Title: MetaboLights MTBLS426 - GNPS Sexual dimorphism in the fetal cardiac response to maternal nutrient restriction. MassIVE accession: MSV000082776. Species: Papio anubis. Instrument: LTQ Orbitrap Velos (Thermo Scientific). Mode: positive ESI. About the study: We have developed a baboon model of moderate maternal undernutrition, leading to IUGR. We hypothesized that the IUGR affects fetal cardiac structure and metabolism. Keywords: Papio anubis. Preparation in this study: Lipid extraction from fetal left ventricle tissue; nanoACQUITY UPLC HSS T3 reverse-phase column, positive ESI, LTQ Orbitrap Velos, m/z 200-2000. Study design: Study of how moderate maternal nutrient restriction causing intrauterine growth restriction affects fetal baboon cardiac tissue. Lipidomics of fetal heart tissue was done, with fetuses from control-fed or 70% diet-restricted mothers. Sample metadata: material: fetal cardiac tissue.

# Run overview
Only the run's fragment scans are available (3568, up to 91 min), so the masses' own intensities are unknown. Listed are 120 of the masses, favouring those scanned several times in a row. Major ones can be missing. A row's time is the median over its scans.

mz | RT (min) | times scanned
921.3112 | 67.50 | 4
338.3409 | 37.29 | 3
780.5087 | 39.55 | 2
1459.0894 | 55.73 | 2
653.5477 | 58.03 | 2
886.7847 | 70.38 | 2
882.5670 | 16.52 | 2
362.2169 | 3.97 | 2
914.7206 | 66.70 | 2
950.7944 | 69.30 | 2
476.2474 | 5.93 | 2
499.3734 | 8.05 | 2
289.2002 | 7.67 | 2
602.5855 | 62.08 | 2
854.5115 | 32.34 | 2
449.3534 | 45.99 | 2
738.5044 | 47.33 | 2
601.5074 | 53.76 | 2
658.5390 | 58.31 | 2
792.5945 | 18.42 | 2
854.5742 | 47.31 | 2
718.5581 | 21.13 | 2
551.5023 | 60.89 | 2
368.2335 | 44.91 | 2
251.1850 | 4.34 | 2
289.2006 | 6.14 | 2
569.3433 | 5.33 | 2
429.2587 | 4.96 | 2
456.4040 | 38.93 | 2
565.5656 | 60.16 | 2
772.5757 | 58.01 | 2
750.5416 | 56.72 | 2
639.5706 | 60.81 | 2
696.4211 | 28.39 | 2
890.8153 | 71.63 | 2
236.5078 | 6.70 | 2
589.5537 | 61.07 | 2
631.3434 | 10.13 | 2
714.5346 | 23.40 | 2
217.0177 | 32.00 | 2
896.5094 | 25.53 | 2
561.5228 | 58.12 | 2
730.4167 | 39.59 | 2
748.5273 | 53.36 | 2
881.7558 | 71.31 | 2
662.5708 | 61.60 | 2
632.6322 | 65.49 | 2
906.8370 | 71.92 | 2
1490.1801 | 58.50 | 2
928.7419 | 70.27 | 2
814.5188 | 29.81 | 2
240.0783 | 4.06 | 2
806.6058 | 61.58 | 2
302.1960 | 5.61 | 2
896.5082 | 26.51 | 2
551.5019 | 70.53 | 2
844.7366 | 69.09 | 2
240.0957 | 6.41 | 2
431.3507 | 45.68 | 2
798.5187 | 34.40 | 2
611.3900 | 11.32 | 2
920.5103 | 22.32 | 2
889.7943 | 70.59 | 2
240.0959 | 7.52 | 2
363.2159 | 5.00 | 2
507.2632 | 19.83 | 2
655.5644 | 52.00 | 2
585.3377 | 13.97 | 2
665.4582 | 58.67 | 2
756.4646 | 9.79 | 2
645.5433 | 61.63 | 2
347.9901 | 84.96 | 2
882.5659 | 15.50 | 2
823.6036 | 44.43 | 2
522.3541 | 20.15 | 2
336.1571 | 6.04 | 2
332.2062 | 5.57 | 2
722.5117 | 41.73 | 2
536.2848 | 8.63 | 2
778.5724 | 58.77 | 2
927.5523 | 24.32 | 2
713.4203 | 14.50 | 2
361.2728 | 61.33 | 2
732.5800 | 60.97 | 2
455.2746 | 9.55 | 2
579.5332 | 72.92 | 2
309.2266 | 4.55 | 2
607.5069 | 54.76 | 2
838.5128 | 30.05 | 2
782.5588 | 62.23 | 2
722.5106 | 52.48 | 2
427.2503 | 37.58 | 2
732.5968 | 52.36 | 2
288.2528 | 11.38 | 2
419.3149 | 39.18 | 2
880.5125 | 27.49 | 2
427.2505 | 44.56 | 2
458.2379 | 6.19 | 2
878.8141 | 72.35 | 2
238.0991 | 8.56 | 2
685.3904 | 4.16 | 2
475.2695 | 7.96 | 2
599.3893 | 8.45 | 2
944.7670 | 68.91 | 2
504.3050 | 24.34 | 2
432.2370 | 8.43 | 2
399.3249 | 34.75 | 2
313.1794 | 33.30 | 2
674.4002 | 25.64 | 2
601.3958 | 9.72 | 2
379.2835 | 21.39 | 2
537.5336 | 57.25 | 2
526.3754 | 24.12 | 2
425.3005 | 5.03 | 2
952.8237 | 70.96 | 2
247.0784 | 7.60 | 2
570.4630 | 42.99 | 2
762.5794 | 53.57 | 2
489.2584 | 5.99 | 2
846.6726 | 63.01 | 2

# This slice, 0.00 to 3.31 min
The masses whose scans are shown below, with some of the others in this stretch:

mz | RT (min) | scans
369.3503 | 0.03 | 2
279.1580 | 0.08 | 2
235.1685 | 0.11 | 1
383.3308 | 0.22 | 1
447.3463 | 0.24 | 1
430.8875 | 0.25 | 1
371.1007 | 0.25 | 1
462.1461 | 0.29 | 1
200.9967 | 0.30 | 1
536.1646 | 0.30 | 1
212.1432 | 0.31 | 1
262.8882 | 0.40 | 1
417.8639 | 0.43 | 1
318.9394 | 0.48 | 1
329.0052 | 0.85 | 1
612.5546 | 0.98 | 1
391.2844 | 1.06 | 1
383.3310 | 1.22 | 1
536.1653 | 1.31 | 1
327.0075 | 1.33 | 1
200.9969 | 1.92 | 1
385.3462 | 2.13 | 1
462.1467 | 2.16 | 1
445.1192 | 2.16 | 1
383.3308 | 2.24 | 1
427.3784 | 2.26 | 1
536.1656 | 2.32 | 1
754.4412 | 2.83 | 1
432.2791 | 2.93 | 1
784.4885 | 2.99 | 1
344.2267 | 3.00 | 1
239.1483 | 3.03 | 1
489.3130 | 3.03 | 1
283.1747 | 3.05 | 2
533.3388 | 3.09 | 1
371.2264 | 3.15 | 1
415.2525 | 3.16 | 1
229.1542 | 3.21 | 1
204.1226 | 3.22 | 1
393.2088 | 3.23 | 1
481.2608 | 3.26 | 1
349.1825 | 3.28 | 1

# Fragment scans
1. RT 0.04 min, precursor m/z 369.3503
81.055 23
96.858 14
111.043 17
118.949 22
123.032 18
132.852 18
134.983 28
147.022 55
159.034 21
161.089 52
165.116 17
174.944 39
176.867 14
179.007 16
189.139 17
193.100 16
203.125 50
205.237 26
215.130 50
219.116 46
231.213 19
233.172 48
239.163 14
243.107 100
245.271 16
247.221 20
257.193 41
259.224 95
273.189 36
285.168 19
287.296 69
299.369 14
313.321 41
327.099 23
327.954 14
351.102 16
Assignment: Composition C27H45+; not identified further. A better scan would help confirm this. Some main peaks are unassigned, so the spectrum may be mixed.

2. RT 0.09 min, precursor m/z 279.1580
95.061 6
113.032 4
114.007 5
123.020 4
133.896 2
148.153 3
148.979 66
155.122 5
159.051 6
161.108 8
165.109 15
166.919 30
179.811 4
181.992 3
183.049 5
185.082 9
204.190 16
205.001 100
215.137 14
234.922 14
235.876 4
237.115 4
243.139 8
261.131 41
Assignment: Tentative composition C16H23O4+. A better scan would help confirm this. Some main peaks are unassigned, so the spectrum may be mixed.

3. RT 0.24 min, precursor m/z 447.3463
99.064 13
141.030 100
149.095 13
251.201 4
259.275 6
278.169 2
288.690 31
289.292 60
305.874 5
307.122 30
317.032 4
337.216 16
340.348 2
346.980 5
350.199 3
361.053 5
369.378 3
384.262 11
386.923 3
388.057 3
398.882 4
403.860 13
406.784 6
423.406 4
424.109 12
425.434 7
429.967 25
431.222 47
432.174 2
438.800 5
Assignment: Tentative composition C28H47O4+. Some main peaks are unassigned, so the spectrum may be mixed.

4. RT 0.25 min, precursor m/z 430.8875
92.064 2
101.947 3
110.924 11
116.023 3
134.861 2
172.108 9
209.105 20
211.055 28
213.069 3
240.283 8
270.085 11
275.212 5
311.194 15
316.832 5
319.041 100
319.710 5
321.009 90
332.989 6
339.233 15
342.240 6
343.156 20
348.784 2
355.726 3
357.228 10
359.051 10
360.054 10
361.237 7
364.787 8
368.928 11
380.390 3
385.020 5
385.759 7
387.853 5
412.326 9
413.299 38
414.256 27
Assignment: Likely inorganic or metal-containing ion. A better scan would help confirm this.

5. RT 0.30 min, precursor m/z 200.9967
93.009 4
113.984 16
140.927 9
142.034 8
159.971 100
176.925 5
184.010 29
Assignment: Likely inorganic or metal-containing ion.

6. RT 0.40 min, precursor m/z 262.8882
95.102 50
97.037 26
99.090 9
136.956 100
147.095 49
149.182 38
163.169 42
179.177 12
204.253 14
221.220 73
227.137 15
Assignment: Likely inorganic or metal-containing ion. A better scan would help confirm this.

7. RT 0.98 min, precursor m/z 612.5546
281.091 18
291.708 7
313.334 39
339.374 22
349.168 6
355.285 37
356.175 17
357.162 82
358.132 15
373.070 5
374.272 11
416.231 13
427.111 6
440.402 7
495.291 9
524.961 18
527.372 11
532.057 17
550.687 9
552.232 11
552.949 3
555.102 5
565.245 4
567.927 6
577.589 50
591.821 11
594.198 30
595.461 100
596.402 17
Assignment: Tentative composition C37H74NO5+. Some main peaks are unassigned, so the spectrum may be mixed.

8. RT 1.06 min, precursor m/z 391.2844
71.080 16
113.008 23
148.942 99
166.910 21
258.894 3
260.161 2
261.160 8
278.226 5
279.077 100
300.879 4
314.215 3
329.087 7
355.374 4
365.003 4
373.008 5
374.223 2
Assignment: Tentative composition C24H39O4+. A better scan would help confirm this. Some main peaks are unassigned, so the spectrum may be mixed.

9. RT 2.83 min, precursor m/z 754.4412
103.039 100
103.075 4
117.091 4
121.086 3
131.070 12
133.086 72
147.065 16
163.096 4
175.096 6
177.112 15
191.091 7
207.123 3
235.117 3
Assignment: Ion C32H68NO18+, likely [M+NH4]+ of C32H64O18; structure open.
Assigned peaks: m/z 191.091 C8H15O5+; m/z 177.112 C8H17O4+; m/z 175.096 C8H15O4+; m/z 163.096 C7H15O4+; m/z 147.065 C6H11O4+; m/z 133.086 C6H13O3+; m/z 131.070 C6H11O3+; m/z 103.039 C4H7O3+

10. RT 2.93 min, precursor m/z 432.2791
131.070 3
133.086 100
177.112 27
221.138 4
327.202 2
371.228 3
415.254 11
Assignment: Tentatively Nonaethylene glycol, OCCOCCOCCOCCOCCOCCOCCOCCOCCO (C18H38O10, [M+NH4]+).
Structure candidates for C18H38O10 [M+NH4]+, most likely first: Nonaethylene glycol, OCCOCCOCCOCCOCCOCCOCCOCCOCCO (69%); not listed (31%)
Assigned peaks: m/z 415.254 C18H39O10+ loss of NH3; m/z 221.138 C10H21O5+; m/z 177.112 C8H17O4+; m/z 133.086 C6H13O3+

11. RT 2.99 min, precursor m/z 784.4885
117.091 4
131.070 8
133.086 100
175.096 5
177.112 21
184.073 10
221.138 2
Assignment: Tentatively HO-PEG17-OH, OCCOCCOCCOCCOCCOCCOCCOCCOCCOCCOCCOCCOCCOCCOCCOCCOCCO (C34H70O18, [M+NH4]+).
Structure candidates for C34H70O18 [M+NH4]+, most likely first: HO-PEG17-OH, OCCOCCOCCOCCOCCOCCOCCOCCOCCOCCOCCOCCOCCOCCOCCOCCOCCO (57%); not listed (43%)
Assigned peaks: m/z 177.112 C8H17O4+; m/z 175.096 C8H15O4+; m/z 133.086 C6H13O3+; m/z 131.070 C6H11O3+

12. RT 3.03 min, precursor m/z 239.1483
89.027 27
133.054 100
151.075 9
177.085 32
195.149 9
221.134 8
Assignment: Composition C10H23O6+; not identified further. A better scan would help confirm this. Some main peaks are unassigned, so the spectrum may be mixed.

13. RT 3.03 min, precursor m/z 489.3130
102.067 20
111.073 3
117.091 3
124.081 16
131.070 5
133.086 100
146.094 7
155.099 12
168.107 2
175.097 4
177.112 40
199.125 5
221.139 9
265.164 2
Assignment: By mass alone: 133.086 C6H13O3+, 131.070 C6H11O3+. Commonly read as 133.086 (polyethylene glycol unit), though other structures fit. No formula scored well. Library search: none.

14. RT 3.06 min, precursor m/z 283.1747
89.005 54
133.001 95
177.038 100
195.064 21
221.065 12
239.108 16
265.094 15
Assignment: Composition C12H27O7+; not identified further. A better scan would help confirm this. Some main peaks are unassigned, so the spectrum may be mixed.

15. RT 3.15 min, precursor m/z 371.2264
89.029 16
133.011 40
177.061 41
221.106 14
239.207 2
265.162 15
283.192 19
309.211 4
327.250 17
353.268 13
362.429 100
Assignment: Tentative composition C16H35O9+. This ion alone may not settle the call. Some main peaks are unassigned, so the spectrum may be mixed.

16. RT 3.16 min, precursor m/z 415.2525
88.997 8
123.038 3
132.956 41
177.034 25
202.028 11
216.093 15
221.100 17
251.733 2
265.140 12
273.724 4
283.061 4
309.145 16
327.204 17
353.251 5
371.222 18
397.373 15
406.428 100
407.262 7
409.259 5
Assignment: Tentative composition C18H39O10+. A better scan would help confirm this. Some main peaks are unassigned, so the spectrum may be mixed.

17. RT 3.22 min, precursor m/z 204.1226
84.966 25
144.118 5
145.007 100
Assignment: Composition C9H18NO4+; not identified further. Some main peaks are unassigned, so the spectrum may be mixed.

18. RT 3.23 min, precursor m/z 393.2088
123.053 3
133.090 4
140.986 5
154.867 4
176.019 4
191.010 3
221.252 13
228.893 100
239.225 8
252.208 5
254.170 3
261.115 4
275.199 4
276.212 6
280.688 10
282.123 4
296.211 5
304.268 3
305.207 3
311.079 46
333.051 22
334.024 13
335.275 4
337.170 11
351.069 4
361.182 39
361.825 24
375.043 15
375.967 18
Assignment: Tentative composition C16H34NaO9+. This ion alone may not settle the call.

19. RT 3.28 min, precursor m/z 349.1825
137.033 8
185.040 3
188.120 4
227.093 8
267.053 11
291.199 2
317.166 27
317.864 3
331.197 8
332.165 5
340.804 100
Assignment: Composition C14H30NaO8+; not identified further. This ion alone may not settle the call.

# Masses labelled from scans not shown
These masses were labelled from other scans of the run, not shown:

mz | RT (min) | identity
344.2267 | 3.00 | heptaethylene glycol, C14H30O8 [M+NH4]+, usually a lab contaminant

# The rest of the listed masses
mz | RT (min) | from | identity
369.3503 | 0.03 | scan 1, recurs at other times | probably C27H45+ (the spectrum may be mixed) (perhaps background, or a peak's tail)
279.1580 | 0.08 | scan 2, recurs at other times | tentatively C16H23O4+ (the spectrum may be mixed) (perhaps background, or a peak's tail)
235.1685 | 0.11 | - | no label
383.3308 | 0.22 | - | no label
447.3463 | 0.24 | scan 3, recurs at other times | tentatively C28H47O4+ (the spectrum may be mixed) (perhaps background, or a peak's tail)
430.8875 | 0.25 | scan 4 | probably an inorganic or metal-containing ion
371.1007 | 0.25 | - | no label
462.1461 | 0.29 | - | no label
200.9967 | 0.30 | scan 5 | probably an inorganic or metal-containing ion
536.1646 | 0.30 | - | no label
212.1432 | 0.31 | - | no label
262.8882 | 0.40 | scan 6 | probably an inorganic or metal-containing ion
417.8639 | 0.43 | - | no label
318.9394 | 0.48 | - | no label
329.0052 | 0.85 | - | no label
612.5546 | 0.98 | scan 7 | tentatively C37H74NO5+ (the spectrum may be mixed)
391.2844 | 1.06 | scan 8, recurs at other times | tentatively C24H39O4+ (the spectrum may be mixed) (perhaps background, or a peak's tail)
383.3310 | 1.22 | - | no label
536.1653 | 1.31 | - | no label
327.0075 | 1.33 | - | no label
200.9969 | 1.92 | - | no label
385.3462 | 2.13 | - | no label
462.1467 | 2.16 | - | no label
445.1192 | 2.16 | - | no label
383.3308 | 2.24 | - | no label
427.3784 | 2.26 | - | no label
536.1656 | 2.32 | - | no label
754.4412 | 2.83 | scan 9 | probably C32H64O18 [M+NH4]+
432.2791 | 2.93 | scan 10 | tentatively Nonaethylene glycol, C18H38O10 [M+NH4]+, usually a lab contaminant
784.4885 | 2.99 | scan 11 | tentatively HO-PEG17-OH, C34H70O18 [M+NH4]+, usually a lab contaminant
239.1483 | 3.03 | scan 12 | probably C10H23O6+ (the spectrum may be mixed)
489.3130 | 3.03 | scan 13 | no label
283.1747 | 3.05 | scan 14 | probably C12H27O7+ (the spectrum may be mixed)
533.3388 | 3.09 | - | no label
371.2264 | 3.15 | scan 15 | tentatively C16H35O9+ (the spectrum may be mixed)
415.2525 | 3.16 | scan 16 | tentatively C18H39O10+ (the spectrum may be mixed)
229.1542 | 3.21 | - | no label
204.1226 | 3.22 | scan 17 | probably C9H18NO4+ (the spectrum may be mixed)
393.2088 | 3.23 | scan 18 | tentatively C16H34NaO9+
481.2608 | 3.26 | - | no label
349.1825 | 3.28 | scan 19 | probably C14H30NaO8+